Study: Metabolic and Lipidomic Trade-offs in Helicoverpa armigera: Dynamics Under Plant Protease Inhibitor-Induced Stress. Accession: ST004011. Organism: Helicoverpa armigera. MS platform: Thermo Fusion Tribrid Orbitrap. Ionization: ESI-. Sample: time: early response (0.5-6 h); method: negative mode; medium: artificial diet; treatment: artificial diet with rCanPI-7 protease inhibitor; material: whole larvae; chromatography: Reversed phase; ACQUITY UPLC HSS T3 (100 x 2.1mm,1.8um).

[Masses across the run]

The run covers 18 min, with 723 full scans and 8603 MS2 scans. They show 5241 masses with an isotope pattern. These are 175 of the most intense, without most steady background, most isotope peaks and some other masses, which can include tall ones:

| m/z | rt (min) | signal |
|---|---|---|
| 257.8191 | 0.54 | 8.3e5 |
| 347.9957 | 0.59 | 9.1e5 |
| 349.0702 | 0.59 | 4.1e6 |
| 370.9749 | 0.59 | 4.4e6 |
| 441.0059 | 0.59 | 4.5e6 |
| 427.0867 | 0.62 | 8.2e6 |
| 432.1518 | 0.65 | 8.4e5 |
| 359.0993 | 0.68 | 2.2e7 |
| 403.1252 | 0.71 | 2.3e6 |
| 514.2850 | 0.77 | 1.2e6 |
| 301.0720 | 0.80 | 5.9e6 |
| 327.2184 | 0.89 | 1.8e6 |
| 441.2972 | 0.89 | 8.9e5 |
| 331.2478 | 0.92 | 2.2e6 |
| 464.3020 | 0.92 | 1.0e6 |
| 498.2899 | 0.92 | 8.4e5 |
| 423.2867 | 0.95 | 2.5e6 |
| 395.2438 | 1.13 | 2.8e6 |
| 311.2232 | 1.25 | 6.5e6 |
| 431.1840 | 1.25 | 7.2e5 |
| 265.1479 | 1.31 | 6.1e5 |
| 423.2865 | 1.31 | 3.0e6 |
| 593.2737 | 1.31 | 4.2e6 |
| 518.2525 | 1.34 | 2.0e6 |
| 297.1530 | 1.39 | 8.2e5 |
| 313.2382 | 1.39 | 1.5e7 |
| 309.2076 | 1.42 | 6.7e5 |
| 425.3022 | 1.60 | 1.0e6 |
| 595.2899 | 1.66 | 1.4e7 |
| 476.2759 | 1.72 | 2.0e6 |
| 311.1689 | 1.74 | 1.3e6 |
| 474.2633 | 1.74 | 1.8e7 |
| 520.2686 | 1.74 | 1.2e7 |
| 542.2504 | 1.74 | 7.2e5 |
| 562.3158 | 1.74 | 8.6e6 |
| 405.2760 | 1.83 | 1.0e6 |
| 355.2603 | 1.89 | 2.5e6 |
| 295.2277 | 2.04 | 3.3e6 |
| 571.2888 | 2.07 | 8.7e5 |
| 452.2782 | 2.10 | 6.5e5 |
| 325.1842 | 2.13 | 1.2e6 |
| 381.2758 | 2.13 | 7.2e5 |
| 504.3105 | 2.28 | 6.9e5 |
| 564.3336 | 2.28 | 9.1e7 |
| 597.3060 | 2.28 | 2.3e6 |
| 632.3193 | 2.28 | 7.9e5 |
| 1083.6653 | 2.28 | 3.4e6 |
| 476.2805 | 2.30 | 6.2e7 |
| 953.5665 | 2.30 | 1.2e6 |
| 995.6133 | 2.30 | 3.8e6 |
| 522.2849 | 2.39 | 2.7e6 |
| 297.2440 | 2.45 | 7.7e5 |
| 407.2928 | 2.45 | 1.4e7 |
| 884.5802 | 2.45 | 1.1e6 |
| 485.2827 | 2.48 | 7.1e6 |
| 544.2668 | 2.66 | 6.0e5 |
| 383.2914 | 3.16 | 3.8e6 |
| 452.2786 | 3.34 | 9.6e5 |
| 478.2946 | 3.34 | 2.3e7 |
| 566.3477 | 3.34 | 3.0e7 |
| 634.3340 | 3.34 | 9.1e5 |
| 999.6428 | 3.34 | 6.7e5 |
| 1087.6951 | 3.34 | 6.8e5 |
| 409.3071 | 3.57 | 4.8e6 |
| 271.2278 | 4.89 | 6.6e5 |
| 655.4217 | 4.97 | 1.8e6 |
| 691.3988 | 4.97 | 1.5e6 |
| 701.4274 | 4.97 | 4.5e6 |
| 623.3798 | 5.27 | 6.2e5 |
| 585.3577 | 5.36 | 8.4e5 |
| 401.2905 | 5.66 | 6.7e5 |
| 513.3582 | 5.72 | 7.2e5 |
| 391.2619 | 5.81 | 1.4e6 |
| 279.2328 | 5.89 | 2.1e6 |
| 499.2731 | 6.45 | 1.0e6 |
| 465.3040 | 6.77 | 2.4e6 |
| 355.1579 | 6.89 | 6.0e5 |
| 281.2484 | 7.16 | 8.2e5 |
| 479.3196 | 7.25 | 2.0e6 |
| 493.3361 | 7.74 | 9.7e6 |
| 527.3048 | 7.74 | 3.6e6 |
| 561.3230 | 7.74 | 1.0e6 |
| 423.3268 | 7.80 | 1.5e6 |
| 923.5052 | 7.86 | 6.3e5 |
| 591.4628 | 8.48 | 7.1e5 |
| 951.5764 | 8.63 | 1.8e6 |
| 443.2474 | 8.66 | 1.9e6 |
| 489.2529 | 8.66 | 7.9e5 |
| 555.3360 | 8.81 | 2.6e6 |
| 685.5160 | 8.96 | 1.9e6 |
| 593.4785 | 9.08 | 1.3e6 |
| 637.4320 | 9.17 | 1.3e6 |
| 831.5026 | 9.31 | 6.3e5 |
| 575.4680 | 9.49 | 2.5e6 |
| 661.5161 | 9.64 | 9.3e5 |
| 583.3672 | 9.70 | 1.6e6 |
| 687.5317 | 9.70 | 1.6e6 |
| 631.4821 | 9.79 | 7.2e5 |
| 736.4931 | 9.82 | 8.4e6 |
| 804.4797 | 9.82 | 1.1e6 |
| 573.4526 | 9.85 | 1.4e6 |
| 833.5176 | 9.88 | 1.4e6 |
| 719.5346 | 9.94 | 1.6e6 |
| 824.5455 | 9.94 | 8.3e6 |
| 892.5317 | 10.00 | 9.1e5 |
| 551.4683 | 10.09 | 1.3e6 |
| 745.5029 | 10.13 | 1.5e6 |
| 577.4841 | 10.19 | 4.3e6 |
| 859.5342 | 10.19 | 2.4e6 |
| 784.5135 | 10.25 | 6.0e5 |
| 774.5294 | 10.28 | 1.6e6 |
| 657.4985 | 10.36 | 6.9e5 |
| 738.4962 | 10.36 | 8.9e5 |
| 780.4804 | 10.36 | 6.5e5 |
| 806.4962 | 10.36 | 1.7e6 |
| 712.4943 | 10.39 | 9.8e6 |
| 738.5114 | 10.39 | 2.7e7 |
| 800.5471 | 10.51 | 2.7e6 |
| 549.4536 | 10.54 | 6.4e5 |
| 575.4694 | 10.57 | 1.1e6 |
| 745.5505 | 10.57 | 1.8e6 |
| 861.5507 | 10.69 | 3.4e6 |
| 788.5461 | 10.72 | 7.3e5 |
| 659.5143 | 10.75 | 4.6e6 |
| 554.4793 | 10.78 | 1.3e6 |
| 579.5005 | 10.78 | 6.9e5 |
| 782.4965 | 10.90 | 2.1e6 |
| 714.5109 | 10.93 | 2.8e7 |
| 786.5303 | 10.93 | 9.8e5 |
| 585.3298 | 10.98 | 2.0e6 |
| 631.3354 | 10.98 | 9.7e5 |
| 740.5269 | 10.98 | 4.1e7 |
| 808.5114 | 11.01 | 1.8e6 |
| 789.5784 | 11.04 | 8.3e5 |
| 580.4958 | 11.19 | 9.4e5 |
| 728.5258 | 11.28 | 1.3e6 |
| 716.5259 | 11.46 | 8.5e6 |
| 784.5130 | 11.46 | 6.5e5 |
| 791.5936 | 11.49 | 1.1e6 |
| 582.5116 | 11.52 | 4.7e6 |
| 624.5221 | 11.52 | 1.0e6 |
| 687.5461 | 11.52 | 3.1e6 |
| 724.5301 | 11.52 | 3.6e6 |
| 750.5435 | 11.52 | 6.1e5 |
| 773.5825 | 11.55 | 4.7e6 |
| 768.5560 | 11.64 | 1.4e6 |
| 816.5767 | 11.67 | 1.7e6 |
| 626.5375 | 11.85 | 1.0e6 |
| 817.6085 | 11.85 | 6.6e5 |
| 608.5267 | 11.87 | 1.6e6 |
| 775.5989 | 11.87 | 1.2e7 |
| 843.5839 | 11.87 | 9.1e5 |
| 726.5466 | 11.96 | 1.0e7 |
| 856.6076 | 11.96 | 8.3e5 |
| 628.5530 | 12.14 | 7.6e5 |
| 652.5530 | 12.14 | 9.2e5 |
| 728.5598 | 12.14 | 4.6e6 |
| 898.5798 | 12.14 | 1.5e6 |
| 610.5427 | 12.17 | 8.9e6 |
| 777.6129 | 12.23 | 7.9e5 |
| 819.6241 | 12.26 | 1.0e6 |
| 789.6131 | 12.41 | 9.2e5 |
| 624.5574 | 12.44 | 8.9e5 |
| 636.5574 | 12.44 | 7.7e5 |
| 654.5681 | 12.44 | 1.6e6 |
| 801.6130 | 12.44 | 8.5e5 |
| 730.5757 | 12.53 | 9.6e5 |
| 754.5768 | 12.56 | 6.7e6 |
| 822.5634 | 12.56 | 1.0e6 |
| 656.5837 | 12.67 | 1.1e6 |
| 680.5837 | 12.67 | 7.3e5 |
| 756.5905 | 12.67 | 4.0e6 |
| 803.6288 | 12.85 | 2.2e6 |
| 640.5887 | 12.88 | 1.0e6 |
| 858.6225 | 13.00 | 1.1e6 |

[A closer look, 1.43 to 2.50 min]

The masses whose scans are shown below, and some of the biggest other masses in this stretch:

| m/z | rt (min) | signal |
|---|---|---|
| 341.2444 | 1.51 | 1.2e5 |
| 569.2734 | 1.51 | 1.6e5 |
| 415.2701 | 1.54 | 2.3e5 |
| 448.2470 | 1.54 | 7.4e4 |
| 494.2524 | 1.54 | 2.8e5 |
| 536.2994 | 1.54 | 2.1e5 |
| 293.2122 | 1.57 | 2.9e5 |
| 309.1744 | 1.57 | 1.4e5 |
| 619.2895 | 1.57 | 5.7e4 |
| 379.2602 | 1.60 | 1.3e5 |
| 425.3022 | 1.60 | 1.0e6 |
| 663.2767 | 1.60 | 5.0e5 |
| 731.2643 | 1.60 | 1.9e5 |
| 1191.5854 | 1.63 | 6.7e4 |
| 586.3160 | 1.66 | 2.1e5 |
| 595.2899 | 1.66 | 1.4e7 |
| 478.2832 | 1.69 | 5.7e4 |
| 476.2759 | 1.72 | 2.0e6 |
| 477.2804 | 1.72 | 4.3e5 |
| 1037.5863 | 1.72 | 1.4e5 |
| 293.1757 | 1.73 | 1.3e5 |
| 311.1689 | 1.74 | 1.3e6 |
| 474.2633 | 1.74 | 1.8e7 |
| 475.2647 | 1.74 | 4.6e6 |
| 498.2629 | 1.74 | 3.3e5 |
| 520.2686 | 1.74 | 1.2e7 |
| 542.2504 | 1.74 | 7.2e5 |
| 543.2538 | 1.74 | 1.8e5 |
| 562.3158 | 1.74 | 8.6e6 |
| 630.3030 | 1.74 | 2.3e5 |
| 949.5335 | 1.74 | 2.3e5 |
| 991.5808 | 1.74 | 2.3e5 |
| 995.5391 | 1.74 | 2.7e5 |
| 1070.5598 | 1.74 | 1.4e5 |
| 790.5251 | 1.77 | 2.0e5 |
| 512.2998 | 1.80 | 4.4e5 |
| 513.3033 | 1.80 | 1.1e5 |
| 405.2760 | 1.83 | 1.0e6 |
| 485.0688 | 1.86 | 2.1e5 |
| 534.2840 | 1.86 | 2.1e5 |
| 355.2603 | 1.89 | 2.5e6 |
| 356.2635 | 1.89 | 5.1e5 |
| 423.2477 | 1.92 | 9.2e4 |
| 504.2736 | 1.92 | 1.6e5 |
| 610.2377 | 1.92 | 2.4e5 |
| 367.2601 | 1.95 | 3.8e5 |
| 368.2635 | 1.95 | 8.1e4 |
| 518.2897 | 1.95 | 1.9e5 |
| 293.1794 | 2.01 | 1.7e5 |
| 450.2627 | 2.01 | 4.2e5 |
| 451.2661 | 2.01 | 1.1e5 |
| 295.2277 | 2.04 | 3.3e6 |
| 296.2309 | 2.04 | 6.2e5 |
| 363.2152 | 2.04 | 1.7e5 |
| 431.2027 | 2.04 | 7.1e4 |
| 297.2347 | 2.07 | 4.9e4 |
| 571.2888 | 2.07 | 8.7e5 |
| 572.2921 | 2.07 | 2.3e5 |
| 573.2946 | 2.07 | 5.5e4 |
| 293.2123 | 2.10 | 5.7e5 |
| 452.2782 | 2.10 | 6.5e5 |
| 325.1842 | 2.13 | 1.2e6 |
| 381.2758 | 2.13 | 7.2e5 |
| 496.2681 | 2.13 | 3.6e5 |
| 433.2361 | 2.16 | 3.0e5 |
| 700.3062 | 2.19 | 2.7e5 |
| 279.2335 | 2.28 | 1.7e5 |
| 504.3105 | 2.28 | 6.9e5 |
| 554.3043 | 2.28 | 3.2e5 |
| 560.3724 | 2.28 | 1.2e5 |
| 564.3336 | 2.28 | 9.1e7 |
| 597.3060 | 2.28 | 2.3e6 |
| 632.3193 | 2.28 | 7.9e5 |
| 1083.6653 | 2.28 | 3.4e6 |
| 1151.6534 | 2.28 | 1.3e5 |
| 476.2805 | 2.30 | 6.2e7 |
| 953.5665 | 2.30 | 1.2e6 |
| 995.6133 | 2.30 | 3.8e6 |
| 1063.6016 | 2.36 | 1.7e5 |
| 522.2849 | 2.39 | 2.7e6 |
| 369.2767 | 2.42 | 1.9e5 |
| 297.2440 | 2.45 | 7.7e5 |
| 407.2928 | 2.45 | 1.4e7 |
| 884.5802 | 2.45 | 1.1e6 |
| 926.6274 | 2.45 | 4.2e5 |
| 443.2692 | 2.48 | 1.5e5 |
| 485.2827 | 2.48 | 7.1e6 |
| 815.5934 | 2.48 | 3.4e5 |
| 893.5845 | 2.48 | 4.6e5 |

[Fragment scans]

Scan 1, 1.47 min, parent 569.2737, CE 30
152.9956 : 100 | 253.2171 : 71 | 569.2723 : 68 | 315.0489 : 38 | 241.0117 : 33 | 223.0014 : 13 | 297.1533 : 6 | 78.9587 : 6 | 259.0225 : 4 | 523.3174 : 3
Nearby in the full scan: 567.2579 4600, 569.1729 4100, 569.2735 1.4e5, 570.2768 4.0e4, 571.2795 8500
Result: Level 3: LPI 16:1 | C25H47O12P | [M-H]-. Double-bond position and branching are not determined.
Peak formulas, by exact mass:
569.2723 precursor
315.0489 C9H16O10P-
253.2171 C16H29O2-
241.0117 C6H10O8P-
223.0014 C6H8O7P-
152.9956 C3H6O5P-
78.9587 O3P-

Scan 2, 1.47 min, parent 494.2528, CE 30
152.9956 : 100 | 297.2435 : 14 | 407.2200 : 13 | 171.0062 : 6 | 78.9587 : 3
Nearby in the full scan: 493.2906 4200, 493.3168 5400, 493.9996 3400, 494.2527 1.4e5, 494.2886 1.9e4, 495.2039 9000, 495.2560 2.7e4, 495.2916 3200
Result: The ion is C22H41NO9P-. (p = 1.00). Class: Glycerophospholipids.
Peak formulas, by exact mass:
407.2200 C19H36O7P-
297.2435 C18H33O3-
171.0062 C3H8O6P-
152.9956 C3H6O5P-

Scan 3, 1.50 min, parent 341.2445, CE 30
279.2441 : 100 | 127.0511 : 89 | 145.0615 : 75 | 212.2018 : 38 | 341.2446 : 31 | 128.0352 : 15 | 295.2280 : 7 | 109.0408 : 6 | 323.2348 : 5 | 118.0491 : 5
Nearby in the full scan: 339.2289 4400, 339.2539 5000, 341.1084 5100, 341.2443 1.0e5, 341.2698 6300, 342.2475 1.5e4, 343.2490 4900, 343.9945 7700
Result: Likely formula C18H34N2O4 ([M-H]-, ion C18H33N2O4-). (p = 1.00). Class: Carboxylic acids and derivatives.
Peak formulas, by exact mass:
341.2446 precursor
323.2348 C18H31N2O3-
279.2441 C17H31N2O-
212.2018 C13H26NO-
145.0615 C5H9N2O3-
128.0352 C5H6NO3-
127.0511 C5H7N2O2-
109.0408 C5H5N2O-
Possible structures for C18H34N2O4 [M-H]- (probability):
15% 5-amino-5-oxo-2-(tridecanoylamino)pentanoic acid, CCCCCCCCCCCCC(=O)NC(CCC(N)=O)C(=O)O (in silico)
85% not listed

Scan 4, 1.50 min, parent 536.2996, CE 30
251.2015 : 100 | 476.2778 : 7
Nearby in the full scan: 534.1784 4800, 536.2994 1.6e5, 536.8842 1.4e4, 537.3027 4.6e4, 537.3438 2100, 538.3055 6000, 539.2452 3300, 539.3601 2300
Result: A weak lead: LPC 16:2, C24H46NO7P, [M+HCOO]-. (p = 0.70).
Peak formulas, by exact mass:
476.2778 C23H43NO7P-
251.2015 C16H27O2-

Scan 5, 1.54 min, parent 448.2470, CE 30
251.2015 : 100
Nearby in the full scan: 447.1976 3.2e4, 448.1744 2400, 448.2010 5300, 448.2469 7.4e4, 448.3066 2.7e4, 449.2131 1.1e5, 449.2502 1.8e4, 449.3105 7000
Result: Lipid: LPE 16:2 (C21H40NO7P, [M-H]-).
Peak formulas, by exact mass:
251.2015 C16H27O2-

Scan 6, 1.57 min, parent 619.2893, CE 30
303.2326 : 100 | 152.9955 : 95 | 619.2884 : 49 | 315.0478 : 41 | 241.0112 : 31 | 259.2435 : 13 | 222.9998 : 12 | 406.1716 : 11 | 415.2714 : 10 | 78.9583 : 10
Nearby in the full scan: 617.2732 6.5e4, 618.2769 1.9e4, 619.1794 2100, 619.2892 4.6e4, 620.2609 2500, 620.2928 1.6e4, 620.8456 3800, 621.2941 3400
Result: Lipid: LPI 20:4 (C29H49O12P, [M-H]-).
Peak formulas, by exact mass:
619.2884 precursor
415.2714 C22H39O7-
315.0478 C9H16O10P-
303.2326 C20H31O2-
259.2435 C19H31-
241.0112 C6H10O8P-
152.9955 C3H6O5P-
78.9583 O3P-

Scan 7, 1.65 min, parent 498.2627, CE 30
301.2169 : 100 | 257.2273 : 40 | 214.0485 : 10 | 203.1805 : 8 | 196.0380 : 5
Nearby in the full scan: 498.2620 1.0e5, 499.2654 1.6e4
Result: LPE 20:5, C25H42NO7P, [M-H]-; lysophosphatidylethanolamine by its class-specific fragments. The chain is known only by its carbons and double bonds.
Peak formulas, by exact mass:
301.2169 C20H29O2-
257.2273 C19H29-
214.0485 C5H13NO6P-
203.1805 C15H23-
196.0380 C5H11NO5P-

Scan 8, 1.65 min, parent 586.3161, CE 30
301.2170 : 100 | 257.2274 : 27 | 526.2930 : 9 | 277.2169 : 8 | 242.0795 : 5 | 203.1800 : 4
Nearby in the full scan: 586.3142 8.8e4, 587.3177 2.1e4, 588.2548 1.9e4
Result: Lipid: LPC 20:5 (C28H48NO7P, [M+HCOO]-).
Peak formulas, by exact mass:
526.2930 C27H45NO7P-
301.2170 C20H29O2-
277.2169 C18H29O2-
257.2274 C19H29-
242.0795 C7H17NO6P-
203.1800 C15H23-

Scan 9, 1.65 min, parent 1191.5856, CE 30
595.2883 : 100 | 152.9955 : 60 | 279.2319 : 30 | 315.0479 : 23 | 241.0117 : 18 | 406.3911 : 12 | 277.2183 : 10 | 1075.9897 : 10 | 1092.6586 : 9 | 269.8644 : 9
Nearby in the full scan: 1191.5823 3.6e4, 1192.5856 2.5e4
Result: The ion is C54H97O24P2-. (p = 0.97). Class: Glycerophospholipids. Another ion of the same compound would help confirm this.
Peak formulas, by exact mass:
279.2319 C18H31O2-
277.2183 C18H29O2-
241.0117 C6H10O8P-
152.9955 C3H6O5P-

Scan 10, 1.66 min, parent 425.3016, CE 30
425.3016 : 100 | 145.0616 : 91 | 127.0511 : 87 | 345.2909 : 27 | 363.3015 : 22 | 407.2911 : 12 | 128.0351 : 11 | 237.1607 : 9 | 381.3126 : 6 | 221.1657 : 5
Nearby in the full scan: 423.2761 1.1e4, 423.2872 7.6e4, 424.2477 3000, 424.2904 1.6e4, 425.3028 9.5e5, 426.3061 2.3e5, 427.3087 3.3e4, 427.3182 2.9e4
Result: The ion is C23H41N2O5-. (p = 1.00).
Peak formulas, by exact mass:
425.3016 precursor
407.2911 C23H39N2O4-
381.3126 C22H41N2O3-
363.3015 C22H39N2O2-
345.2909 C22H37N2O-
237.1607 C13H21N2O2-
221.1657 C13H21N2O-
145.0616 C5H9N2O3-
128.0351 C5H6NO3-
127.0511 C5H7N2O2-

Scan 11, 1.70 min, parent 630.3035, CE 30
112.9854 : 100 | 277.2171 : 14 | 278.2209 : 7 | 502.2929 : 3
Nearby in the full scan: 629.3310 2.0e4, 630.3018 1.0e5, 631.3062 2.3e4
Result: The ion is C28H50NNaO11P-. Another ion of the same compound would help confirm this. (p = 0.98).
Peak formulas, by exact mass:
277.2171 C18H29O2-
112.9854 C2H2NaO4-

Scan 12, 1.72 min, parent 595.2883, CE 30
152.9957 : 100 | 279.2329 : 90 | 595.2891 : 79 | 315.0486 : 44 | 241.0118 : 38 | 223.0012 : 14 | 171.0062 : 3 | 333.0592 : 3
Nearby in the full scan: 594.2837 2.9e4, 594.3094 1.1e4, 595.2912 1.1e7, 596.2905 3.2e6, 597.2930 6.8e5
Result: Level 3: LPI 18:2 | C27H49O12P | [M-H]-.
Peak formulas, by exact mass:
595.2891 precursor
315.0486 C9H16O10P-
279.2329 C18H31O2-
241.0118 C6H10O8P-
223.0012 C6H8O7P-
152.9957 C3H6O5P-

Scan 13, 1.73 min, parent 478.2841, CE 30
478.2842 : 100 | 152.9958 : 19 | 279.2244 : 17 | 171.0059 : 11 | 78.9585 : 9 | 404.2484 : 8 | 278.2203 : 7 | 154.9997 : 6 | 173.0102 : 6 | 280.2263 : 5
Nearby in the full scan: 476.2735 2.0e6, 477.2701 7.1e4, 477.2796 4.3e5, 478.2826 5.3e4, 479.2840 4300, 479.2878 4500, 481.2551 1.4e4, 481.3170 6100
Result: Ion formula probably C23H43NO7P-. The selected precursor is its M+2 isotope peak. (p = 0.58)

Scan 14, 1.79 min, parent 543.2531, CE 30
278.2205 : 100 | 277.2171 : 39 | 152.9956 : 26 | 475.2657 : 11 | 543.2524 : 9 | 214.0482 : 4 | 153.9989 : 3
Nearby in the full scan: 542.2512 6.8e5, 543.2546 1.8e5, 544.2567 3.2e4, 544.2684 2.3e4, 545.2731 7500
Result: Unknown.

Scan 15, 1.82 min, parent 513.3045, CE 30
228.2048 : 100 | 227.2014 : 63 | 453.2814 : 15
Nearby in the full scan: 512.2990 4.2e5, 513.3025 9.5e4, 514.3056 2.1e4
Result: Ion formula probably C23H47NO9P-. The selected precursor is its M+1 isotope peak.

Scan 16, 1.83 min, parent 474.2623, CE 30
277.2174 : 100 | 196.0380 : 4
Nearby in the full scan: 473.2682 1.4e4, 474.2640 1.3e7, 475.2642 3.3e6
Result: A weak lead: LPE 18:3, C23H42NO7P, [M-H]-. (p = 0.51).
Peak formulas, by exact mass:
277.2174 C18H29O2-
196.0380 C5H11NO5P-

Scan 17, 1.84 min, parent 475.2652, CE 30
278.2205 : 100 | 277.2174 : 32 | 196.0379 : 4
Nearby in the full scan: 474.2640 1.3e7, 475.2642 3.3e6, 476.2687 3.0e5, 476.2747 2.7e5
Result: The ion is C23H41NO7P-. The selected precursor is its M+1 isotope peak.

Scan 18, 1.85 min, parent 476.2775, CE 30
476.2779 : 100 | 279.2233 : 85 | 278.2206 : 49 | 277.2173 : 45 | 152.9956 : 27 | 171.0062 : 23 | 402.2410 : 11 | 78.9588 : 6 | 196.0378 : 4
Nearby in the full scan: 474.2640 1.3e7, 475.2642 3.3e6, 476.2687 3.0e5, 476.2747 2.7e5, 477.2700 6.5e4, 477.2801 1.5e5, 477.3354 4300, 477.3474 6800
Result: Ion formula probably C23H43NO7P-. (p = 0.74) Class: Glycerophospholipids. The spectrum may be mixed.
Peak formulas, by exact mass:
476.2779 precursor
402.2410 C20H37NO5P-
277.2173 C18H29O2-
196.0378 C5H11NO5P-
171.0062 C3H8O6P-
152.9956 C3H6O5P-
78.9588 O3P-

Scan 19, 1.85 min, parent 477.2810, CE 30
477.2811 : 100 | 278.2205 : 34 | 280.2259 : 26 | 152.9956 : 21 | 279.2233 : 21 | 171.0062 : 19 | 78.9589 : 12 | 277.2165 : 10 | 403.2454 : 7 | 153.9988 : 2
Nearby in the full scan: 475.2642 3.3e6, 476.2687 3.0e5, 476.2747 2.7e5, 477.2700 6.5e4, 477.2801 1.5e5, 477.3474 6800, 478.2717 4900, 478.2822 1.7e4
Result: Ion formula probably C23H43NO7P-. The selected precursor is its M+1 isotope peak. (p = 0.72)

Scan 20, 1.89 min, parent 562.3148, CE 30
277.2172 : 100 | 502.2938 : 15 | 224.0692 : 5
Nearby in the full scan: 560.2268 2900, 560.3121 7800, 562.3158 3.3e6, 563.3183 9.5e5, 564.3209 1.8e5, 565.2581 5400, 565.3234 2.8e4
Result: Level 3: LPC 18:3 | C26H48NO7P | [M+HCOO]-.
Peak formulas, by exact mass:
502.2938 C25H45NO7P-
277.2172 C18H29O2-
224.0692 C7H15NO5P-

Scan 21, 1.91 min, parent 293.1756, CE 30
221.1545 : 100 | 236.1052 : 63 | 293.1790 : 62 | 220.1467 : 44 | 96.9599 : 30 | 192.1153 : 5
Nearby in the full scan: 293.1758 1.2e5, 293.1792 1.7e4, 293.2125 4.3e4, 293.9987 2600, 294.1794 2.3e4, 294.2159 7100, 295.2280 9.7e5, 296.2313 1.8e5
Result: Tentative formulas, best first: C17H25O4-, score 0.89. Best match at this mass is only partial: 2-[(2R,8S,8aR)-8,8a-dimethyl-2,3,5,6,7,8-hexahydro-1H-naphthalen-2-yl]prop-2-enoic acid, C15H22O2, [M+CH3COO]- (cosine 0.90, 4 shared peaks).

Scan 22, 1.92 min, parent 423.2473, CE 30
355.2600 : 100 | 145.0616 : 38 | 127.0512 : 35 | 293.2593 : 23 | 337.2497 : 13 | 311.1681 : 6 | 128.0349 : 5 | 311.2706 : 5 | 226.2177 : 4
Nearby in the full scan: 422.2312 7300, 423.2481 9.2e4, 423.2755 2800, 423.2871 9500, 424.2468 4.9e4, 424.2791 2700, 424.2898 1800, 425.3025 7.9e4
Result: Not annotated.

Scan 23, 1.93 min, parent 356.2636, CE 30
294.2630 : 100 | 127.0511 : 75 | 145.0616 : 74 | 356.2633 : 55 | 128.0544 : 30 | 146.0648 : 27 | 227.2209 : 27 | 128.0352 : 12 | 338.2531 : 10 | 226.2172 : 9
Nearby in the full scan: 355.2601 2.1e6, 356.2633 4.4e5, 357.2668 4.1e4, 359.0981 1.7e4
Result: The ion is C19H35N2O4-. The selected precursor is its M+1 isotope peak.

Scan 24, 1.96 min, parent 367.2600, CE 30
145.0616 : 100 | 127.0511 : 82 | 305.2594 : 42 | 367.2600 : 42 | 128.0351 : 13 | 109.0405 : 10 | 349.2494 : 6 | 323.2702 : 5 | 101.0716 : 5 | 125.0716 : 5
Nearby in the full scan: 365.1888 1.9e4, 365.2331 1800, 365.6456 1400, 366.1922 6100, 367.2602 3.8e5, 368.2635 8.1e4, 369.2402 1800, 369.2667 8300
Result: A weak lead: FA 15:1 amide of glutamine, C20H36N2O4, [M-H]-. (p = 0.62).
Peak formulas, by exact mass:
367.2600 precursor
349.2494 C20H33N2O3-
323.2702 C19H35N2O2-
305.2594 C19H33N2O-
145.0616 C5H9N2O3-
128.0351 C5H6NO3-
127.0511 C5H7N2O2-
125.0716 C6H9N2O-
109.0405 C5H5N2O-
101.0716 C4H9N2O-

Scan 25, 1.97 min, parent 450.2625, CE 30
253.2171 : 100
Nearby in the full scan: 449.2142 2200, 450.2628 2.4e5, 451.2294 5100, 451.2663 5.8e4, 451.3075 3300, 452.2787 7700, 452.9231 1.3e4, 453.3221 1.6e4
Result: A weak lead: LPE 16:1, C21H42NO7P, [M-H]-. (p = 0.64).
Peak formulas, by exact mass:
253.2171 C16H29O2-

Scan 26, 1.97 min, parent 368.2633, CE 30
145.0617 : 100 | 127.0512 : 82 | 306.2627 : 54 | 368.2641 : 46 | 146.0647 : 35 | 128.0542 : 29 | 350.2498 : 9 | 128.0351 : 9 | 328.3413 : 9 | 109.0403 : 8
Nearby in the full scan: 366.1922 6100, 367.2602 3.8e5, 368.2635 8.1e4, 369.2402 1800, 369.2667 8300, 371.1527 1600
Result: A weak lead: FA 15:1 amide of glutamine, C20H36N2O4, [M-H]-. The selected precursor is its M+1 isotope peak. (p = 0.57)

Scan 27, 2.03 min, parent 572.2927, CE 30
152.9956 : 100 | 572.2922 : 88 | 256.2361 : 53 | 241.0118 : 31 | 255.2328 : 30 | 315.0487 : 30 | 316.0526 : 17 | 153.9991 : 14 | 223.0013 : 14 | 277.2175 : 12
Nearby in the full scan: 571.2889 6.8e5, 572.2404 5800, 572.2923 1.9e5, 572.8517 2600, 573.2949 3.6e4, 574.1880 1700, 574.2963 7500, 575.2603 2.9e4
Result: The ion is C25H48O12P-. (p = 0.98) Class: Glycerophospholipids. The selected precursor is its M+1 isotope peak.

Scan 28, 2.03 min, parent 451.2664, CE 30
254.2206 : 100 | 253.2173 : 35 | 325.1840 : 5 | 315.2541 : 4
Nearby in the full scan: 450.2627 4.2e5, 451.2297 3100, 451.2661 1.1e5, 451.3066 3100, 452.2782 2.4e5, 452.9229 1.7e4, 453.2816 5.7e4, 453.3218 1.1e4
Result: The ion is C21H41NO7P-. The selected precursor is its M+1 isotope peak.

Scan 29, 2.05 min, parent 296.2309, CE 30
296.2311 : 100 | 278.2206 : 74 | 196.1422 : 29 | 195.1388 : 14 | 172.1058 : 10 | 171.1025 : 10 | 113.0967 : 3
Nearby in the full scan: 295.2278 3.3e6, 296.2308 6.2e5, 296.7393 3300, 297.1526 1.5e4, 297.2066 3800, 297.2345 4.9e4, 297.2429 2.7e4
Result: The ion is C18H31O3-. The selected precursor is its M+1 isotope peak.

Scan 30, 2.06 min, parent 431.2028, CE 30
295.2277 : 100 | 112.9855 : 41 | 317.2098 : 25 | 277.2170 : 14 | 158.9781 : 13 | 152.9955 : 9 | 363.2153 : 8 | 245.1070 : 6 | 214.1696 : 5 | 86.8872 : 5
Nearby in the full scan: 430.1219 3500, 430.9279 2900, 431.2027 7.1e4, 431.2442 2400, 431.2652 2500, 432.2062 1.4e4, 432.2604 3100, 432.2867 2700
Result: Likely magnesium adduct ion: MgC15H36N2O8Cl-. (p = 0.53)

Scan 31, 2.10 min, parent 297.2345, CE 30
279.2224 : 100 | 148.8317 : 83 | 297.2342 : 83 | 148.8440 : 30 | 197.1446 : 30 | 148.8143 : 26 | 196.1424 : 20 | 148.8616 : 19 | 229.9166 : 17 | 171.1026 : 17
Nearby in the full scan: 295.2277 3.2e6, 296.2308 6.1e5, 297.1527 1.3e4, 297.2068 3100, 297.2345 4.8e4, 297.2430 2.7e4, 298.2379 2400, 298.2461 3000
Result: Ion formula probably C18H31O3-. The selected precursor is its M+2 isotope peak.

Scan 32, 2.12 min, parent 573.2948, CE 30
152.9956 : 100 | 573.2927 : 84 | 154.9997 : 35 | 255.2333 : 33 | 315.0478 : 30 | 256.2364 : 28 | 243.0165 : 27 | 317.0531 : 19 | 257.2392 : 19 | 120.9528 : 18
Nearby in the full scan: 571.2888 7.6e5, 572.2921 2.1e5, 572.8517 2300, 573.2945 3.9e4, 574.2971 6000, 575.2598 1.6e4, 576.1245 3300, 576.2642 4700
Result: The ion is C25H48O12P-. The selected precursor is its M+2 isotope peak.

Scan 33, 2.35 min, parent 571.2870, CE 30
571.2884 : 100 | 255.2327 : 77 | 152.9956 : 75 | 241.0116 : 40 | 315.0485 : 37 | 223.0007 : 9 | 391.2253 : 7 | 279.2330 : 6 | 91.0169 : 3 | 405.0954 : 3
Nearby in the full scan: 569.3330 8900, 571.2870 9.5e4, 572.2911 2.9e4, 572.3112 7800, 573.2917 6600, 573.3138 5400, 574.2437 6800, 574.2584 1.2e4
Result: Lipid: LPI 16:0 (C25H49O12P, [M-H]-).
Peak formulas, by exact mass:
571.2884 precursor
391.2253 C19H36O6P-
315.0485 C9H16O10P-
255.2327 C16H31O2-
241.0116 C6H10O8P-
223.0007 C6H8O7P-
152.9956 C3H6O5P-

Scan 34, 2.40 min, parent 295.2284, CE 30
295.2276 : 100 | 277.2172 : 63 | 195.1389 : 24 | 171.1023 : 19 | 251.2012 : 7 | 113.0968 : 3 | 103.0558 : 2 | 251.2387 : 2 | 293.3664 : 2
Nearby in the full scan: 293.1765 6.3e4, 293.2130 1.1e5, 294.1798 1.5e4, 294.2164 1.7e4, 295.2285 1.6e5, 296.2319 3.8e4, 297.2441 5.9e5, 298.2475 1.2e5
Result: The ion is C18H31O3-. (p = 1.00). Class: Fatty Acyls.
Peak formulas, by exact mass:
295.2276 precursor
277.2172 C18H29O2-
251.2012 C16H27O2-
195.1389 C12H19O2-
171.1023 C9H15O3-
113.0968 C7H13O-

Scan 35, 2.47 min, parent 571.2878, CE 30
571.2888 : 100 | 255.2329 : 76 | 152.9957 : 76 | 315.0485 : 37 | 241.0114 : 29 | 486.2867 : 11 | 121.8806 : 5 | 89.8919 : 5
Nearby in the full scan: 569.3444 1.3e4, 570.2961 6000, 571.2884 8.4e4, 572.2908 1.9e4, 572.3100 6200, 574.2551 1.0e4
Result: Lipid: LPI 16:0 (C25H49O12P, [M-H]-).
Peak formulas, by exact mass:
571.2888 precursor
315.0485 C9H16O10P-
255.2329 C16H31O2-
241.0114 C6H10O8P-
152.9957 C3H6O5P-

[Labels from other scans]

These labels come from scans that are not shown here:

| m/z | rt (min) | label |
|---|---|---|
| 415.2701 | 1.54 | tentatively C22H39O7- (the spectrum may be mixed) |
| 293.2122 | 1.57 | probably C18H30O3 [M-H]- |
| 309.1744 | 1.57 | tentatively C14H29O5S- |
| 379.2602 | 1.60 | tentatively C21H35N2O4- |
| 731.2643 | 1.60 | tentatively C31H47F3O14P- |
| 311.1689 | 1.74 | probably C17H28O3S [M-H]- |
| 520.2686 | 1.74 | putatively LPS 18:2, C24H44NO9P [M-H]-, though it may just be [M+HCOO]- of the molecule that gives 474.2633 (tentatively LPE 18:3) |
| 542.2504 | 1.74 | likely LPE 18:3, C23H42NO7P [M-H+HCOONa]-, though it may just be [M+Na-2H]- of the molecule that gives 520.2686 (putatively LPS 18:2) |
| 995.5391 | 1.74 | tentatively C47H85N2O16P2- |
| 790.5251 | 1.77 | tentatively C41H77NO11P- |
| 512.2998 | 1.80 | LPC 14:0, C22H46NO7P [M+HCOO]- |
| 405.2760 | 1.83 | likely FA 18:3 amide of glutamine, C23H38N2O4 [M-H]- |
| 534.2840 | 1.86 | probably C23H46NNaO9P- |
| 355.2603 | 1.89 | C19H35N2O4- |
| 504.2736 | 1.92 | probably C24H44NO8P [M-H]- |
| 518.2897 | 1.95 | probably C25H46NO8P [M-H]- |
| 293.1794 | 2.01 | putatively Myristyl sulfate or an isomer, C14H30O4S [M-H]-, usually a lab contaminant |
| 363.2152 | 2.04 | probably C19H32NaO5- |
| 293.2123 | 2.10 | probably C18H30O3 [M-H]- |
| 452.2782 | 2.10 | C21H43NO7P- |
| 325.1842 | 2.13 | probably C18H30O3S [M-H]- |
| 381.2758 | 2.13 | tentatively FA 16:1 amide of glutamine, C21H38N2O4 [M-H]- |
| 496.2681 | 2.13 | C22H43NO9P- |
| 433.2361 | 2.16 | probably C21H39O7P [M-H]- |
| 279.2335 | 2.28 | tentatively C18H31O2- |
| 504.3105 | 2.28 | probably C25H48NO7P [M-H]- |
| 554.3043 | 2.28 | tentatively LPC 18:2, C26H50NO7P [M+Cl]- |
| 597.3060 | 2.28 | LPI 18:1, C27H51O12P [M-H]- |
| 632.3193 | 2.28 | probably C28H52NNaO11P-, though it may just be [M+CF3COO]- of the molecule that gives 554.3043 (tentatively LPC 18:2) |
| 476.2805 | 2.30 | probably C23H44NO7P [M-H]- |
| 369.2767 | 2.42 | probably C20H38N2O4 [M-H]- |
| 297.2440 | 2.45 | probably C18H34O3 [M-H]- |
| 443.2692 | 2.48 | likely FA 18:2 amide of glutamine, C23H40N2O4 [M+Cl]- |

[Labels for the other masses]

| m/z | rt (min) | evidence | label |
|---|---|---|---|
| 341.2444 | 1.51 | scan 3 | probably C18H34N2O4 [M-H]- |
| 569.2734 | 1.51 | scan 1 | LPI 16:1, C25H47O12P [M-H]- |
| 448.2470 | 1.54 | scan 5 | LPE 16:2, C21H40NO7P [M-H]- |
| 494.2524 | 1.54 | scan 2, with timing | probably [M+HCOO]- of the molecule that gives 448.2470 (LPE 16:2) |
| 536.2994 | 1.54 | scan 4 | tentatively LPC 16:2, C24H46NO7P [M+HCOO]- |
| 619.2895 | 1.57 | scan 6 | LPI 20:4, C29H49O12P [M-H]- |
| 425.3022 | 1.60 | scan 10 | C23H41N2O5- |
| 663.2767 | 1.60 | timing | probably [M-H+HCOONa]- of the molecule that gives 595.2899 (LPI 18:2) |
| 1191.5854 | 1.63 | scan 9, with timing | probably [2M-H]- of the molecule that gives 595.2899 (LPI 18:2) |
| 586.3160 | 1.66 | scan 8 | LPC 20:5, C28H48NO7P [M+HCOO]- |
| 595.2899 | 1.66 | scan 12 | LPI 18:2, C27H49O12P [M-H]- |
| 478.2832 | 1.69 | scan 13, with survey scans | probably an isotope peak of 474.2633 |
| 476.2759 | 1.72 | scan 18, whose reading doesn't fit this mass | unlabelled |
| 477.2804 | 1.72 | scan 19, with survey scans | probably an isotope peak of 474.2633 |
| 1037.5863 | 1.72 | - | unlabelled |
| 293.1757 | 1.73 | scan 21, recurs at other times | unlabelled (perhaps background, or a peak's tail) |
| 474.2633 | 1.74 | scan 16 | tentatively LPE 18:3, C23H42NO7P [M-H]- |
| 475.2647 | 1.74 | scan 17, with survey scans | probably an isotope peak of 474.2633 |
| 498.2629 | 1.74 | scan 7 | LPE 20:5, C25H42NO7P [M-H]- |
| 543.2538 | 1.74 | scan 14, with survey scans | probably an isotope peak of 542.2504 |
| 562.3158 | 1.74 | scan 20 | LPC 18:3, C26H48NO7P [M+HCOO]- |
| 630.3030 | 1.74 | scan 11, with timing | probably [M+HCOO+HCOONa]- of the molecule that gives 562.3158 (LPC 18:3) |
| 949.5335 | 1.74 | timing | probably [2M-H]- of the molecule that gives 474.2633 (tentatively LPE 18:3) |
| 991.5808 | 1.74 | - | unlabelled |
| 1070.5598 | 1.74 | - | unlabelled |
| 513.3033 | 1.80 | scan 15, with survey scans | probably an isotope peak of 512.2998 |
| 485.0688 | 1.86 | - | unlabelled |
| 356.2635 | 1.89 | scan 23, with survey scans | probably an isotope peak of 355.2603 |
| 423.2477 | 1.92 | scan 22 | unlabelled |
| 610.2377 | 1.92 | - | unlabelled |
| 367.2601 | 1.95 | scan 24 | tentatively FA 15:1 amide of glutamine, C20H36N2O4 [M-H]- |
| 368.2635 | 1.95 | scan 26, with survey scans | probably an isotope peak of 367.2601 |
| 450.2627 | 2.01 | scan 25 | tentatively LPE 16:1, C21H42NO7P [M-H]- |
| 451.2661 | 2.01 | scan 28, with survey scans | probably an isotope peak of 450.2627 |
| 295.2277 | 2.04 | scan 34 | C18H31O3- |
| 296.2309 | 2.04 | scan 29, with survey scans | probably an isotope peak of 295.2277 |
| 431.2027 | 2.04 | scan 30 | probably a magnesium adduct ion |
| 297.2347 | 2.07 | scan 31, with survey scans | probably an isotope peak of 295.2277 |
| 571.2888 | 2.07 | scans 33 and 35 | LPI 16:0, C25H49O12P [M-H]- |
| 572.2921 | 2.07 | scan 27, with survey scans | probably an isotope peak of 571.2888 |
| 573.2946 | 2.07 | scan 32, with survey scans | probably an isotope peak of 571.2888 |
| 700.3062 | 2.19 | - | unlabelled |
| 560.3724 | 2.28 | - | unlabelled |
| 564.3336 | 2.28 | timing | probably [M+HCOO]- of the molecule that gives 554.3043 (tentatively LPC 18:2) |
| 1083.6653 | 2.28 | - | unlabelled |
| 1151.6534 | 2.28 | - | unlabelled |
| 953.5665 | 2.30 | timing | probably [2M-H]- of the molecule that gives 476.2805 (C23H44NO7P) |
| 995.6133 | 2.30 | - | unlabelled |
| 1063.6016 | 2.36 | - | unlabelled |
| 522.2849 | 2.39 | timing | probably [M+HCOO]- of the molecule that gives 476.2805 (C23H44NO7P) |
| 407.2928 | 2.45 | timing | probably [M-H]- of the molecule that gives 443.2692 (likely FA 18:2 amide of glutamine) |
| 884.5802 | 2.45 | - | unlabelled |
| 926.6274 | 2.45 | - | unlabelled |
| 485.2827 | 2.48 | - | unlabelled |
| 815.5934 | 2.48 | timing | probably [2M-H]- of the molecule that gives 443.2692 (likely FA 18:2 amide of glutamine) |
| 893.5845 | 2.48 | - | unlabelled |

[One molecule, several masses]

- At 1.54 min, 2 masses probably come from one molecule, LPE 16:2 (C21H40NO7P): 448.2470 [M-H]- and 494.2524 [M+HCOO]-.
- At 1.66 min, 3 masses probably come from one molecule, LPI 18:2 (C27H49O12P): 595.2899 [M-H]-, 663.2767 [M-H+HCOONa]- and 1191.5854 [2M-H]-.
- At 1.74 min, 2 masses probably come from one molecule, LPC 18:3 (C26H48NO7P): 562.3158 [M+HCOO]- and 630.3030 [M+HCOO+HCOONa]-.
- At 1.74 min, 2 masses probably come from one molecule, tentatively LPE 18:3 (C23H42NO7P): 474.2633 [M-H]- and 949.5335 [2M-H]-.
- At 2.28 min, 2 masses probably come from one molecule, tentatively LPC 18:2 (C26H50NO7P): 554.3043 [M+Cl]- and 564.3336 [M+HCOO]-.
- At 2.30 min, 3 masses probably come from one molecule, C23H44NO7P: 476.2805 [M-H]-, 522.2849 [M+HCOO]- and 953.5665 [2M-H]-.
- At 2.48 min, 3 masses probably come from one molecule, likely FA 18:2 amide of glutamine (C23H40N2O4): 443.2692 [M+Cl]-, 407.2928 [M-H]- and 815.5934 [2M-H]-.